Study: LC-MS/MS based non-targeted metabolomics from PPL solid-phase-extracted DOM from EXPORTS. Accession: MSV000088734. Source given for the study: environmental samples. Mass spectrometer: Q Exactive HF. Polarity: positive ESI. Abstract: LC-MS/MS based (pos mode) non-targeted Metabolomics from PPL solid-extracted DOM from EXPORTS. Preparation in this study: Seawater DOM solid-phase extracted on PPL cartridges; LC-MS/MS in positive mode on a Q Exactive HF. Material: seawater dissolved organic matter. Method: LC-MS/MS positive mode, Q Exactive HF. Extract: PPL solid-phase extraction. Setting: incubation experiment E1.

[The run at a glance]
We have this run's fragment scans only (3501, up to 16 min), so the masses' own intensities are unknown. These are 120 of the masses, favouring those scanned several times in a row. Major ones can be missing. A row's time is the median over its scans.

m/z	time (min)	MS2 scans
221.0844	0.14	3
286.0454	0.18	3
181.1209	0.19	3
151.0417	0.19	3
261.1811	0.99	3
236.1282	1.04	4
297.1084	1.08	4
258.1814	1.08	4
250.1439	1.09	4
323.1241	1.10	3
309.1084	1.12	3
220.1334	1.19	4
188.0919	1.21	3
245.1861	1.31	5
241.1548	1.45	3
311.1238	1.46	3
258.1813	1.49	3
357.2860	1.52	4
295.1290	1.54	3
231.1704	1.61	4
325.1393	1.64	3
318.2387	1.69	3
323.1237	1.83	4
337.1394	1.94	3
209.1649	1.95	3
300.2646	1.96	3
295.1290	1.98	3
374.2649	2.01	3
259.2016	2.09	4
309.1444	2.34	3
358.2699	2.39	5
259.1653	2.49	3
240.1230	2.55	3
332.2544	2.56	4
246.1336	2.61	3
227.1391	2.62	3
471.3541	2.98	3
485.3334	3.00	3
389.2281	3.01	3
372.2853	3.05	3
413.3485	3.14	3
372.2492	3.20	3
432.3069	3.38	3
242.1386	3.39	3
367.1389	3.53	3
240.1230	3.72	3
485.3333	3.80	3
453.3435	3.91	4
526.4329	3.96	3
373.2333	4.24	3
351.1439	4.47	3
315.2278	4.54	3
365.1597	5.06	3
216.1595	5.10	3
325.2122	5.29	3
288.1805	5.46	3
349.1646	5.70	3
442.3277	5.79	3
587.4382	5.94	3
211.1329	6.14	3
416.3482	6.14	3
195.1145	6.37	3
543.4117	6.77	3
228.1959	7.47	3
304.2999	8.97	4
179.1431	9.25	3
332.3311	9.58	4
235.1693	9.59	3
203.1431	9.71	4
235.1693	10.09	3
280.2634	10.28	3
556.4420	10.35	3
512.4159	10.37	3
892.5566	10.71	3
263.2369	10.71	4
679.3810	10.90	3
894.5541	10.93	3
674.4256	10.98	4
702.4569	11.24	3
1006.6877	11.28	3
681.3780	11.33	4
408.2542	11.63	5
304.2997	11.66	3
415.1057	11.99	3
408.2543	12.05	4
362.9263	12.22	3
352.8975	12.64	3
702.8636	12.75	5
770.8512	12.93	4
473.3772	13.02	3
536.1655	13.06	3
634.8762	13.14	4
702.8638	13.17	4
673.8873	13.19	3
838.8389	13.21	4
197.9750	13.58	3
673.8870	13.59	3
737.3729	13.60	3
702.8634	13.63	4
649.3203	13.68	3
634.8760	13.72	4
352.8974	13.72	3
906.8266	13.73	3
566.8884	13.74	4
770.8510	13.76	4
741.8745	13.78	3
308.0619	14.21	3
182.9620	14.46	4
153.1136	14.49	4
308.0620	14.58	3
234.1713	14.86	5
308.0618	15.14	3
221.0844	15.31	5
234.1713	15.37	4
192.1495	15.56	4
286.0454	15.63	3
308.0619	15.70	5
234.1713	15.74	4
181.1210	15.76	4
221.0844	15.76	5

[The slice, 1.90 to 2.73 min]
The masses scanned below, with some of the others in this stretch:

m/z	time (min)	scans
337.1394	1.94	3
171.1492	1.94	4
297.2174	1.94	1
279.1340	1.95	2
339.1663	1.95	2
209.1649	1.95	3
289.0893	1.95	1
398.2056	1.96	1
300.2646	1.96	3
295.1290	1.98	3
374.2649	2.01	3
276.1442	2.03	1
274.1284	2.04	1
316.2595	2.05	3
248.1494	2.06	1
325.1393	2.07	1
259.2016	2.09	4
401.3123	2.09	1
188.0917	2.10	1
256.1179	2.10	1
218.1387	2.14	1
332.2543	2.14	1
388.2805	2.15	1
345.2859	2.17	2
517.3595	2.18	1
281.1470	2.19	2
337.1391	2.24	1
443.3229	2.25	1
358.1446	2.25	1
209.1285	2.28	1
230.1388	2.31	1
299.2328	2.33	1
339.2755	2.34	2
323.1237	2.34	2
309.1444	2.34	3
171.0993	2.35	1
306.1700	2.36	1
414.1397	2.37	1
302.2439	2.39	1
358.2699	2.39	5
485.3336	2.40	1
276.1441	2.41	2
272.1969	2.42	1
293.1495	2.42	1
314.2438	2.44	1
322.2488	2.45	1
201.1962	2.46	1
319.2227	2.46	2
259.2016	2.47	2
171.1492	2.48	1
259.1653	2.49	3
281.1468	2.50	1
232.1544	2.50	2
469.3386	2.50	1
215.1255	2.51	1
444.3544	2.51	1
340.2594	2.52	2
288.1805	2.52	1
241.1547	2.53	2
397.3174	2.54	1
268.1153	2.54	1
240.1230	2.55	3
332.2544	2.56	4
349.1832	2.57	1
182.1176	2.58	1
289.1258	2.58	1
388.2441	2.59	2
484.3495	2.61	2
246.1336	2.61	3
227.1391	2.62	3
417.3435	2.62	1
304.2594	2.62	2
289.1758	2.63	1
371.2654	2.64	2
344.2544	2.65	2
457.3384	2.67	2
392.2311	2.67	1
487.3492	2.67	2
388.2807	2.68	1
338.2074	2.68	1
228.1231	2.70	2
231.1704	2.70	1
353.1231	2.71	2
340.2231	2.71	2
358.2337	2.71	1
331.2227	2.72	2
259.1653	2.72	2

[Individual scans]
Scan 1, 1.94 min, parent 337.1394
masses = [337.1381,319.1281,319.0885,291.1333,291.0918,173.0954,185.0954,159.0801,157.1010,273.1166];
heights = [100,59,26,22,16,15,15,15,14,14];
No annotation.

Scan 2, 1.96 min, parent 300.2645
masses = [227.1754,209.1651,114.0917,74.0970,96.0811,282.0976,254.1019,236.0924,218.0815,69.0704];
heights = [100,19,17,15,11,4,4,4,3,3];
Best ion formula, uncertain: C16H34N3O2+. Confidence 0.67.
Peak formulas, by exact mass: 227.1754 C12H23N2O2+ (C4H11N lost); 114.0917 C6H12NO+; 96.0811 C6H10N+; 74.0970 C4H12N+

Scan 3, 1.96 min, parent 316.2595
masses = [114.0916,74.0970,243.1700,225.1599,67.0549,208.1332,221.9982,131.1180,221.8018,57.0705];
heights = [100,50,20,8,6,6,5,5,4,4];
Fragments with one fitting formula: 114.0916 C6H12NO+, 74.0970 C4H12N+. Formula candidates: C16H34N3O3+, score 0.37.

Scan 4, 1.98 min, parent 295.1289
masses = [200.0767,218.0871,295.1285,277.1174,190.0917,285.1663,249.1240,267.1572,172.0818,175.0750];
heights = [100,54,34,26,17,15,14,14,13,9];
Ion formula C14H19N2O5+; adduct and structure open. A better scan would help confirm this. Much of the strong signal is not assigned to this ion.

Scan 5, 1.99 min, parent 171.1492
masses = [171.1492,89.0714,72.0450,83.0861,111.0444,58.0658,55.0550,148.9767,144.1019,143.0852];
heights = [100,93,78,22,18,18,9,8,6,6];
C9H19N2O+; most likely C9H18N2O as [M+H]+. No structure assigned. Confidence 0.87.
Chance of each structure for C9H18N2O [M+H]+: 0.13 3-Cyclohexyl-1,1-dimethylurea, CN(C)C(=O)NC1CCCCC1; 0.87 none of these
Peak formulas, by exact mass: 171.1492 C9H19N2O+ (precursor); 89.0714 C3H9N2O+ (C6H10 lost); 83.0861 C6H11+ (C3H8N2O lost); 72.0450 C3H6NO+ (C6H13N lost); 58.0658 C3H8N+; 55.0550 C4H7+

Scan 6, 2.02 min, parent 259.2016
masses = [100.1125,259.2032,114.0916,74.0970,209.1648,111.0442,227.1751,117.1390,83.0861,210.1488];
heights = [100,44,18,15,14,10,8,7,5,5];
Tentatively 7-(6-aminohexylamino)-7-oxoheptanoic acid, NCCCCCCNC(=O)CCCCCC(=O)O (C13H26N2O3, [M+H]+). Confidence 0.61. Likely class: Fatty Acyls.
Chance of each structure for C13H26N2O3 [M+H]+: 0.61 7-(6-aminohexylamino)-7-oxoheptanoic acid, NCCCCCCNC(=O)CCCCCC(=O)O; 0.08 methyl 6-(6-aminohexylamino)-6-oxohexanoate, COC(=O)CCCCC(=O)NCCCCCCN; 0.31 none of these
Peak formulas, by exact mass: 259.2032 C13H27N2O3+ (precursor); 227.1751 C12H23N2O2+ (CH4O lost); 210.1488 C12H20NO2+; 209.1648 C12H21N2O+; 117.1390 C6H17N2+; 114.0916 C6H12NO+; 111.0442 C6H7O2+; 100.1125 C6H14N+; 83.0861 C6H11+; 74.0970 C4H12N+

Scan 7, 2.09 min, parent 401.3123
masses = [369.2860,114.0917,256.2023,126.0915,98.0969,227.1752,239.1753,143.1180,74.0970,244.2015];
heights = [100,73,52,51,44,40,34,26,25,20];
C20H41N4O4+; most likely C20H40N4O4 as [M+H]+. No structure assigned. Confidence 0.88.
Peak formulas, by exact mass: 369.2860 C19H37N4O3+ (CH4O lost); 256.2023 C13H26N3O2+; 239.1753 C13H23N2O2+; 227.1752 C12H23N2O2+; 143.1180 C7H15N2O+; 126.0915 C7H12NO+; 114.0917 C6H12NO+; 98.0969 C6H12N+; 74.0970 C4H12N+

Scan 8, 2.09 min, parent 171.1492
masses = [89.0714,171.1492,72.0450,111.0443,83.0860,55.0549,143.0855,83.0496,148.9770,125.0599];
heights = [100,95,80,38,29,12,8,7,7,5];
Tentatively 3-Cyclohexyl-1,1-dimethylurea, CN(C)C(=O)NC1CCCCC1 (C9H18N2O, [M+H]+). Confidence 0.63.
Chance of each structure for C9H18N2O [M+H]+: 0.63 3-Cyclohexyl-1,1-dimethylurea, CN(C)C(=O)NC1CCCCC1; 0.37 none of these
Peak formulas, by exact mass: 171.1492 C9H19N2O+ (precursor); 89.0714 C3H9N2O+ (C6H10 lost); 83.0860 C6H11+ (C3H8N2O lost); 83.0496 C5H7O+ (C4H12N2 lost); 72.0450 C3H6NO+ (C6H13N lost); 55.0549 C4H7+

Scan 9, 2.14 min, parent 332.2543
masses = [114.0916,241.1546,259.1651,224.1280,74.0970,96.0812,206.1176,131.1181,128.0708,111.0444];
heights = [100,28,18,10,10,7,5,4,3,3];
Best ion formula, uncertain: C16H34N3O4+. Confidence 0.57.
Peak formulas, by exact mass: 259.1651 C12H23N2O4+ (C4H11N lost); 131.1181 C6H15N2O+; 114.0916 C6H12NO+; 96.0812 C6H10N+; 74.0970 C4H12N+

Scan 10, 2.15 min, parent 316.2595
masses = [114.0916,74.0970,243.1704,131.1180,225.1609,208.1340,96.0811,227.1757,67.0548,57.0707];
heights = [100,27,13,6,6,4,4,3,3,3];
Best ion formula, uncertain: C16H34N3O3+. Another ion of the same compound would help confirm this. Confidence 0.59.
Peak formulas, by exact mass: 243.1704 C12H23N2O3+ (C4H11N lost); 131.1180 C6H15N2O+; 114.0916 C6H12NO+; 74.0970 C4H12N+

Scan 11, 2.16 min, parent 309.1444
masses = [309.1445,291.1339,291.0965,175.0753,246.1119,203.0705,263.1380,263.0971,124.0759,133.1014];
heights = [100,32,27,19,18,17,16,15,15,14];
Best ion formula, uncertain: C15H21N2O5+. Confidence 0.88.
Peak formulas, by exact mass: 309.1445 C15H21N2O5+ (precursor); 291.1339 C15H19N2O4+ (H2O lost); 203.0705 C12H11O3+; 175.0753 C11H11O2+; 133.1014 C10H13+; 124.0759 C7H10NO+

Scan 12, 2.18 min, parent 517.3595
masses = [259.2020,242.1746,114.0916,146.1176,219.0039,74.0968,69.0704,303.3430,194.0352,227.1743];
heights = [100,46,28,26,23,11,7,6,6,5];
Fragments with one fitting formula: 146.1176 C7H16NO2+, 114.0916 C6H12NO+, 74.0968 C4H12N+, 69.0704 C5H9+. Formula candidates: C25H49N4O7+, score 0.12.

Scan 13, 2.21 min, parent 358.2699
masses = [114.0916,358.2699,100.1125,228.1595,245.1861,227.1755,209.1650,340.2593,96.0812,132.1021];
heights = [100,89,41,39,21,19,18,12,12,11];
Tentatively 6-[6-(6-aminohexanoylamino)hexanoylamino]hexanoic acid, NCCCCCC(=O)NCCCCCC(=O)NCCCCCC(=O)O (C18H35N3O4, [M+H]+). Confidence 0.70.
Chance of each structure for C18H35N3O4 [M+H]+: 0.70 6-[6-(6-aminohexanoylamino)hexanoylamino]hexanoic acid, NCCCCCC(=O)NCCCCCC(=O)NCCCCCC(=O)O; 0.30 none of these
Peak formulas, by exact mass: 358.2699 C18H36N3O4+ (precursor); 245.1861 C12H25N2O3+; 228.1595 C12H22NO3+; 227.1755 C12H23N2O2+; 209.1650 C12H21N2O+; 132.1021 C6H14NO2+; 114.0916 C6H12NO+; 100.1125 C6H14N+; 96.0812 C6H10N+

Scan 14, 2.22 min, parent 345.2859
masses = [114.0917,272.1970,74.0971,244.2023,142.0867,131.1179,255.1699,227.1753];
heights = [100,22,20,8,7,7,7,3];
Fragments with one fitting formula: 142.0867 C7H12NO2+, 131.1179 C6H15N2O+, 114.0917 C6H12NO+, 74.0971 C4H12N+. Formula candidates: C17H37N4O3+, score 0.42.

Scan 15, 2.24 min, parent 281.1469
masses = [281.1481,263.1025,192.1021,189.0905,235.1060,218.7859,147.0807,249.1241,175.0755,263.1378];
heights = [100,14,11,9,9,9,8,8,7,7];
C12H22N2NaO4+; most likely C12H22N2O4 as [M+Na]+. No structure assigned. A better scan would help confirm this. Confidence 0.72.
Peak formulas, by exact mass: 281.1481 C12H22N2NaO4+ (precursor); 263.1378 C12H20N2NaO3+ (H2O lost); 235.1060 C10H16N2NaO3+ (C2H6O lost); 192.1021 C11H14NO2+; 175.0755 C11H11O2+; 147.0807 C10H11O+

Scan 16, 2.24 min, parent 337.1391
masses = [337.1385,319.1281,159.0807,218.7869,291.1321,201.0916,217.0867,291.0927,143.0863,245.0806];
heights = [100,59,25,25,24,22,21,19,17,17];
Best ion formula, uncertain: C16H21N2O6+. A better scan would help confirm this. Confidence 0.84.
Peak formulas, by exact mass: 337.1385 C16H21N2O6+ (precursor); 245.0806 C14H13O4+ (C2H8N2O2 lost); 217.0867 C13H13O3+; 201.0916 C13H13O2+; 159.0807 C11H11O+; 143.0863 C11H11+

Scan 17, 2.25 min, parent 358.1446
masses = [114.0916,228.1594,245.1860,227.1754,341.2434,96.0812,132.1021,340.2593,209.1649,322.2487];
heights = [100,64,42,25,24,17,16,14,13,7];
Fragments with one fitting formula: 132.1021 C6H14NO2+, 114.0916 C6H12NO+, 96.0812 C6H10N+.

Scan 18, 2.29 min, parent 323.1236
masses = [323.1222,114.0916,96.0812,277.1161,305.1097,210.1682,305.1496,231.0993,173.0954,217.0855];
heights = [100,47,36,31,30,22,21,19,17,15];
Fragments with one fitting formula: 114.0916 C6H12NO+, 96.0812 C6H10N+.

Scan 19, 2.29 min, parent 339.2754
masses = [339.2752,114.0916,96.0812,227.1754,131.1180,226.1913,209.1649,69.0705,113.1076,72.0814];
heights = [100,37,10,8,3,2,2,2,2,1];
Best ion formula, uncertain: C18H35N4O2+. Confidence 0.89.
Peak formulas, by exact mass: 339.2752 C18H35N4O2+ (precursor); 227.1754 C12H23N2O2+; 226.1913 C12H24N3O+; 209.1649 C12H21N2O+; 131.1180 C6H15N2O+; 114.0916 C6H12NO+; 113.1076 C6H13N2+; 96.0812 C6H10N+; 69.0705 C5H9+

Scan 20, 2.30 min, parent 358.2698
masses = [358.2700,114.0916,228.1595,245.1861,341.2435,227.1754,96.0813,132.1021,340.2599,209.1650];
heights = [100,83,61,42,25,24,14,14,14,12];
Likely 6-[6-(6-aminohexanoylamino)hexanoylamino]hexanoic acid, NCCCCCC(=O)NCCCCCC(=O)NCCCCCC(=O)O (C18H35N3O4, [M+H]+). Confidence 0.71.
Chance of each structure for C18H35N3O4 [M+H]+: 0.71 6-[6-(6-aminohexanoylamino)hexanoylamino]hexanoic acid, NCCCCCC(=O)NCCCCCC(=O)NCCCCCC(=O)O; 0.29 none of these
Peak formulas, by exact mass: 358.2700 C18H36N3O4+ (precursor); 341.2435 C18H33N2O4+ (NH3 lost); 340.2599 C18H34N3O3+ (H2O lost); 245.1861 C12H25N2O3+; 228.1595 C12H22NO3+; 227.1754 C12H23N2O2+; 209.1650 C12H21N2O+; 132.1021 C6H14NO2+; 114.0916 C6H12NO+; 96.0813 C6H10N+

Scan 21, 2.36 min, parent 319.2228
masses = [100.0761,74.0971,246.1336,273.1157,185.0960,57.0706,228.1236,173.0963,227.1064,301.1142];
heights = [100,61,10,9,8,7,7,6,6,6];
Formula candidates: C15H31N2O5+, score 0.52. The first would be C15H30N2O5 as [M+H]+. If C15H31N2O5+: fragments: 246.1336 C11H20NO5+, 173.0963 C12H13O+, 100.0761 C5H10NO+, 74.0971 C4H12N+, 57.0706 C4H9+.

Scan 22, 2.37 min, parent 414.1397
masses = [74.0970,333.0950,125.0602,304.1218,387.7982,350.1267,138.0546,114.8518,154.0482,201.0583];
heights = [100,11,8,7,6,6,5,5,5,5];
Fragments with one fitting formula: 125.0602 C7H9O2+, 74.0970 C4H12N+.

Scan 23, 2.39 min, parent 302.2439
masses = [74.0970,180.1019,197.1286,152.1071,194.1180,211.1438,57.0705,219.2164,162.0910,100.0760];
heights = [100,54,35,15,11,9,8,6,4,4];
Fragments with one fitting formula: 152.1071 C9H14NO+, 74.0970 C4H12N+. Formula candidates: C15H32N3O3+, score 0.15.

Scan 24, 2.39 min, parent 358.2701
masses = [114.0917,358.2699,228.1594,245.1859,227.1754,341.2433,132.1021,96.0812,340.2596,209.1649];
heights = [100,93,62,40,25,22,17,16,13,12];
Likely 6-[6-(6-aminohexanoylamino)hexanoylamino]hexanoic acid, NCCCCCC(=O)NCCCCCC(=O)NCCCCCC(=O)O (C18H35N3O4, [M+H]+). Confidence 0.71.
Chance of each structure for C18H35N3O4 [M+H]+: 0.71 6-[6-(6-aminohexanoylamino)hexanoylamino]hexanoic acid, NCCCCCC(=O)NCCCCCC(=O)NCCCCCC(=O)O; 0.29 none of these
Peak formulas, by exact mass: 358.2699 C18H36N3O4+ (precursor); 340.2596 C18H34N3O3+ (H2O lost); 245.1859 C12H25N2O3+; 228.1594 C12H22NO3+; 227.1754 C12H23N2O2+; 209.1649 C12H21N2O+; 132.1021 C6H14NO2+; 114.0917 C6H12NO+; 96.0812 C6H10N+

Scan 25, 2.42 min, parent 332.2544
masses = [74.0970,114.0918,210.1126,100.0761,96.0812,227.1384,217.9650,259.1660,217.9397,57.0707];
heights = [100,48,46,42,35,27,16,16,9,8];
Best ion formula, uncertain: C16H34N3O4+. Another ion of the same compound would help confirm this. Confidence 0.69.
Peak formulas, by exact mass: 259.1660 C12H23N2O4+ (C4H11N lost); 114.0918 C6H12NO+; 100.0761 C5H10NO+; 96.0812 C6H10N+; 74.0970 C4H12N+; 57.0707 C4H9+

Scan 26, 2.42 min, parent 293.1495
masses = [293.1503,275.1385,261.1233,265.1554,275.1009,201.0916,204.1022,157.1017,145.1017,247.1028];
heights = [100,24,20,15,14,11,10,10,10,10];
Best ion formula, uncertain: C15H21N2O4+. Confidence 0.81.
Peak formulas, by exact mass: 293.1503 C15H21N2O4+ (precursor); 265.1554 C14H21N2O3+ (CO lost); 261.1233 C14H17N2O3+ (CH4O lost); 204.1022 C12H14NO2+ (C3H7NO2 lost); 201.0916 C13H13O2+ (C2H8N2O2 lost); 157.1017 C12H13+; 145.1017 C11H13+

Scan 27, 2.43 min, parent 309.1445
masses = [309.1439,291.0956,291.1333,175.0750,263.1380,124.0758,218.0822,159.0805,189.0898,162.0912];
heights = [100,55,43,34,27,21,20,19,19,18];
Best ion formula, uncertain: C15H21N2O5+. Confidence 0.72.
Peak formulas, by exact mass: 309.1439 C15H21N2O5+ (precursor); 218.0822 C12H12NO3+ (C3H9NO2 lost); 175.0750 C11H11O2+; 162.0912 C10H12NO+; 159.0805 C11H11O+; 124.0758 C7H10NO+

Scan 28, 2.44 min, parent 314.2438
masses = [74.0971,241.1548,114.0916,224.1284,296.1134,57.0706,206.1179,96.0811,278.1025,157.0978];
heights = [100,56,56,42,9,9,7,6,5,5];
Best ion formula, uncertain: C16H32N3O3+. Confidence 0.55.
Peak formulas, by exact mass: 241.1548 C12H21N2O3+ (C4H11N lost); 157.0978 C7H13N2O2+; 114.0916 C6H12NO+; 96.0811 C6H10N+; 74.0971 C4H12N+; 57.0706 C4H9+

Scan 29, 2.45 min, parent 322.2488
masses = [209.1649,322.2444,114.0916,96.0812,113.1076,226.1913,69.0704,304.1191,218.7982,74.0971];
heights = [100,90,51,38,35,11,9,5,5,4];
Elutes with scan 20, and together they fit one molecule, C18H35N3O4, as [M+H]+ there and [M+H-2H2O]+ here. From this scan alone: Formula candidates: C18H32N3O2+, score 0.74. If C18H32N3O2+: fragments: 226.1913 C12H24N3O+, 209.1649 C12H21N2O+, 114.0916 C6H12NO+, 113.1076 C6H13N2+, 96.0812 C6H10N+, 69.0704 C5H9+.

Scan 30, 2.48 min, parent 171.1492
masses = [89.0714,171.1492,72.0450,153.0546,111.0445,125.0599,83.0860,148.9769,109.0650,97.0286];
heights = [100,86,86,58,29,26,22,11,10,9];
C9H19N2O+; most likely C9H18N2O as [M+H]+. No structure assigned. A better scan would help confirm this. Confidence 0.92.
Peak formulas, by exact mass: 171.1492 C9H19N2O+ (precursor); 89.0714 C3H9N2O+ (C6H10 lost); 83.0860 C6H11+ (C3H8N2O lost); 72.0450 C3H6NO+ (C6H13N lost)

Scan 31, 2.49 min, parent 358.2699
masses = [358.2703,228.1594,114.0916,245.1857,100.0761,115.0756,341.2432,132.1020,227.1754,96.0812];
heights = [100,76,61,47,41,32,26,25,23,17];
Tentatively 6-[6-(6-aminohexanoylamino)hexanoylamino]hexanoic acid, NCCCCCC(=O)NCCCCCC(=O)NCCCCCC(=O)O (C18H35N3O4, [M+H]+). Confidence 0.69.
Chance of each structure for C18H35N3O4 [M+H]+: 0.69 6-[6-(6-aminohexanoylamino)hexanoylamino]hexanoic acid, NCCCCCC(=O)NCCCCCC(=O)NCCCCCC(=O)O; 0.31 none of these
Peak formulas, by exact mass: 358.2703 C18H36N3O4+ (precursor); 245.1857 C12H25N2O3+; 228.1594 C12H22NO3+; 227.1754 C12H23N2O2+; 132.1020 C6H14NO2+; 115.0756 C6H11O2+; 114.0916 C6H12NO+; 100.0761 C5H10NO+; 96.0812 C6H10N+

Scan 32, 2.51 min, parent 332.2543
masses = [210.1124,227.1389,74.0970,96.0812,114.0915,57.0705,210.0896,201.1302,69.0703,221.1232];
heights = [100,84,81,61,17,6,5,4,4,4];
Fragments with one fitting formula: 114.0915 C6H12NO+, 96.0812 C6H10N+, 74.0970 C4H12N+.

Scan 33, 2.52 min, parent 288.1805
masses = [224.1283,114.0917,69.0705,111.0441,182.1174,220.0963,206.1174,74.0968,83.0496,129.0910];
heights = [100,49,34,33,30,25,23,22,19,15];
C14H26NO5+; most likely C14H25NO5 as [M+H]+. No structure assigned. Confidence 0.84.
Peak formulas, by exact mass: 224.1283 C12H18NO3+; 206.1174 C12H16NO2+; 182.1174 C10H16NO2+; 129.0910 C7H13O2+; 114.0917 C6H12NO+; 111.0441 C6H7O2+; 83.0496 C5H7O+; 74.0968 C4H12N+; 69.0705 C5H9+

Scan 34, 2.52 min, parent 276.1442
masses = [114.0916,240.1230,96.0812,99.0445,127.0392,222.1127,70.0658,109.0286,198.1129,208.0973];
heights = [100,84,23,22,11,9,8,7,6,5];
C12H22NO6+; most likely C12H21NO6 as [M+H]+. No structure assigned. Confidence 0.84.
Peak formulas, by exact mass: 240.1230 C12H18NO4+ (2 H2O lost); 222.1127 C12H16NO3+ (3 H2O lost); 208.0973 C11H14NO3+; 198.1129 C10H16NO3+ (C2H6O3 lost); 127.0392 C6H7O3+; 114.0916 C6H12NO+; 109.0286 C6H5O2+; 99.0445 C5H7O2+; 96.0812 C6H10N+; 70.0658 C4H8N+

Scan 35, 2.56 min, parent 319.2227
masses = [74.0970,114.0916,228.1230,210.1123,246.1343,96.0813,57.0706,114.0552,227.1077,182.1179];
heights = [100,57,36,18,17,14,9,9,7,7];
C15H31N2O5+; most likely C15H27NO5 as [M+NH4]+. No structure assigned. Confidence 0.80.
Chance of each structure for C15H27NO5 [M+NH4]+: 0.10 CC(C)(C)OC(=O)CCCC(=O)NCCCCCC(=O)O; 0.90 none of these
Peak formulas, by exact mass: 246.1343 C11H20NO5+ (C4H11N lost); 114.0916 C6H12NO+; 114.0552 C5H8NO2+; 96.0813 C6H10N+; 74.0970 C4H12N+; 57.0706 C4H9+

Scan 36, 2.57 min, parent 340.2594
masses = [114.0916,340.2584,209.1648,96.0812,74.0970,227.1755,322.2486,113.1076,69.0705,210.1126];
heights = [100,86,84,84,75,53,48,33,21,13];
Tentatively O=C1CCCCCNC(=O)CCCCCNC(=O)CCCCCN1 (C18H33N3O3, [M+H]+). Confidence 0.68.
Chance of each structure: 0.68 O=C1CCCCCNC(=O)CCCCCNC(=O)CCCCCN1 as [M+H]+; 0.05 6-[6-(6-aminohexanoylamino)hexanoylamino]hexanoic acid, NCCCCCC(=O)NCCCCCC(=O)NCCCCCC(=O)O as [M+H-H2O]+; 0.27 none of these
Peak formulas, by exact mass: 340.2584 C18H34N3O3+ (precursor); 227.1755 C12H23N2O2+; 210.1126 C11H16NO3+; 209.1648 C12H21N2O+; 114.0916 C6H12NO+; 113.1076 C6H13N2+; 96.0812 C6H10N+; 74.0970 C4H12N+; 69.0705 C5H9+

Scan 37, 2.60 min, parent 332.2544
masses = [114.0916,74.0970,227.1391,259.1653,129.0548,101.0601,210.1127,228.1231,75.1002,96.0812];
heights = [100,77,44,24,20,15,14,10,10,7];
Fragments with one fitting formula: 129.0548 C6H9O3+, 114.0916 C6H12NO+, 101.0601 C5H9O2+, 96.0812 C6H10N+, 74.0970 C4H12N+. Formula candidates: C16H34N3O4+, score 0.39.

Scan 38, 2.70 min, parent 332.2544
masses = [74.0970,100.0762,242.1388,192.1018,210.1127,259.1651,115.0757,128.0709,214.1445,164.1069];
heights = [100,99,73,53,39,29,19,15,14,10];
Fragments with one fitting formula: 128.0709 C6H10NO2+, 115.0757 C6H11O2+, 100.0762 C5H10NO+, 74.0970 C4H12N+. Formula candidates: C16H34N3O4+, score 0.33.

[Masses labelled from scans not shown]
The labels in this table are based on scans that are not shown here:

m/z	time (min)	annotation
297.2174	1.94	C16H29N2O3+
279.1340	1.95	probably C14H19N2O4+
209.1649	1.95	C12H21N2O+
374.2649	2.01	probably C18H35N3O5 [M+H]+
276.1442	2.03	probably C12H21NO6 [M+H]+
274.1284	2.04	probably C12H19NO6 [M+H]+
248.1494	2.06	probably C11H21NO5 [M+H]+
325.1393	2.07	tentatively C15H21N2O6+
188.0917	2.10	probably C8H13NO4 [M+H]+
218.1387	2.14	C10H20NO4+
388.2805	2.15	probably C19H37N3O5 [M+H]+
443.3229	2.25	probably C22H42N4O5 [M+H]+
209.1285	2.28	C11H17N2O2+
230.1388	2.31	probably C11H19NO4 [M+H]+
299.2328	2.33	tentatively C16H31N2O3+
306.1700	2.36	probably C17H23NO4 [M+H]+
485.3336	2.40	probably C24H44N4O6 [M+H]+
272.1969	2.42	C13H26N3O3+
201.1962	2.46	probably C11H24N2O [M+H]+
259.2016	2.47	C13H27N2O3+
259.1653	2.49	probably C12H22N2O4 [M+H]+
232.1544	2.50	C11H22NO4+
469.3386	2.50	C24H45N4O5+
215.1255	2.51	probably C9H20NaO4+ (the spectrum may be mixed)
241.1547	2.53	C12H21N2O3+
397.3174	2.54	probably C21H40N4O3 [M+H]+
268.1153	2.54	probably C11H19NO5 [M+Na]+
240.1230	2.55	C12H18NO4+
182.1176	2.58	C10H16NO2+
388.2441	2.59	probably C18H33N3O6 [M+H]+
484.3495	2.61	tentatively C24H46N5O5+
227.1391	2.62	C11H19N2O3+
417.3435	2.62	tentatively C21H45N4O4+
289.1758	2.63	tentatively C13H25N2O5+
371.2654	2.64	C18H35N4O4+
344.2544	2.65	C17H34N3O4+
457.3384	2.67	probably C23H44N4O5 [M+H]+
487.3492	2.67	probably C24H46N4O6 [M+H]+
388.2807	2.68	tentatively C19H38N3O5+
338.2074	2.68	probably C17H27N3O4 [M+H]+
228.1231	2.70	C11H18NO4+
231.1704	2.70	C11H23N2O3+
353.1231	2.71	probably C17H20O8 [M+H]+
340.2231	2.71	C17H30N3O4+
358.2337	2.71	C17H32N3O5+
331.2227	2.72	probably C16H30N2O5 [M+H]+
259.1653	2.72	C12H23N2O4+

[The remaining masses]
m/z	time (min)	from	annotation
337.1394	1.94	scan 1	unassigned
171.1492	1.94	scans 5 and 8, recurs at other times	tentatively 3-Cyclohexyl-1,1-dimethylurea, C9H18N2O [M+H]+ (perhaps background, or a peak's tail)
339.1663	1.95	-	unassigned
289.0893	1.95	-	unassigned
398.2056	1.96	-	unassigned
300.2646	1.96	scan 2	tentatively C16H34N3O2+
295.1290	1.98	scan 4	probably C14H19N2O5+ (the spectrum may be mixed)
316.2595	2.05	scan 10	tentatively C16H34N3O3+
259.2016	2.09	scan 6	tentatively 7-(6-aminohexylamino)-7-oxoheptanoic acid, C13H26N2O3 [M+H]+, usually a lab contaminant
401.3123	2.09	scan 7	probably C20H40N4O4 [M+H]+
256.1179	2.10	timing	probably [M+H-H2O]+ of the molecule that gives 274.1284 (C12H19NO6)
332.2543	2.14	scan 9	tentatively C16H34N3O4+
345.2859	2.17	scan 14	unassigned
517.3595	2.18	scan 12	unassigned
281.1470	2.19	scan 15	probably C12H22N2O4 [M+Na]+
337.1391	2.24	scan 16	tentatively C16H21N2O6+
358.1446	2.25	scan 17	unassigned
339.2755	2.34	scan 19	tentatively C18H35N4O2+
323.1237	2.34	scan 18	unassigned
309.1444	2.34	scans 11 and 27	tentatively C15H21N2O5+
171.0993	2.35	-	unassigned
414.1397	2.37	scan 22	unassigned
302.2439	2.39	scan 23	unassigned
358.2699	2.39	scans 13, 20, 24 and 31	likely 6-[6-(6-aminohexanoylamino)hexanoylamino]hexanoic acid, C18H35N3O4 [M+H]+, usually a lab contaminant
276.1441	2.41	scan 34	probably C12H21NO6 [M+H]+
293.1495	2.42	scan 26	tentatively C15H21N2O4+
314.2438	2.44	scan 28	tentatively C16H32N3O3+
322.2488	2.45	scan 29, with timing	probably [M+H-2H2O]+ of the molecule that gives 358.2699 (C18H35N3O4), usually a lab contaminant
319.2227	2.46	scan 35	probably C15H27NO5 [M+NH4]+
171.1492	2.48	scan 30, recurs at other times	probably C9H18N2O [M+H]+ (perhaps background, or a peak's tail)
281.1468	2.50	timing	probably [M+Na]+ of the molecule that gives 259.1653 (C12H22N2O4)
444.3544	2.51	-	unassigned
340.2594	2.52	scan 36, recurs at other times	tentatively O=C1CCCCCNC(=O)CCCCCNC(=O)CCCCCN1, C18H33N3O3 [M+H]+, usually a lab contaminant (perhaps background, or a peak's tail)
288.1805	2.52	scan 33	probably C14H25NO5 [M+H]+
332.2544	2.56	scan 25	tentatively C16H34N3O4+
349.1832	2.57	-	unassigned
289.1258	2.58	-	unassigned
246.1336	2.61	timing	probably [M+H]+ of the molecule that gives 268.1153 (C11H19NO5)
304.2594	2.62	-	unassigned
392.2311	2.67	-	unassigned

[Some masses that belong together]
- At 2.04 min, 2 masses probably come from one molecule, C12H19NO6: 274.1284 [M+H]+ and 256.1179 [M+H-H2O]+.
- At 2.39 min, 2 masses probably come from one molecule, likely 6-[6-(6-aminohexanoylamino)hexanoylamino]hexanoic acid (C18H35N3O4), usually a lab contaminant: 358.2699 [M+H]+ and 322.2488 [M+H-2H2O]+.
- At 2.49 min, 2 masses probably come from one molecule, C12H22N2O4: 259.1653 [M+H]+ and 281.1468 [M+Na]+.
- At 2.54 min, 2 masses probably come from one molecule, C11H19NO5: 268.1153 [M+Na]+ and 246.1336 [M+H]+.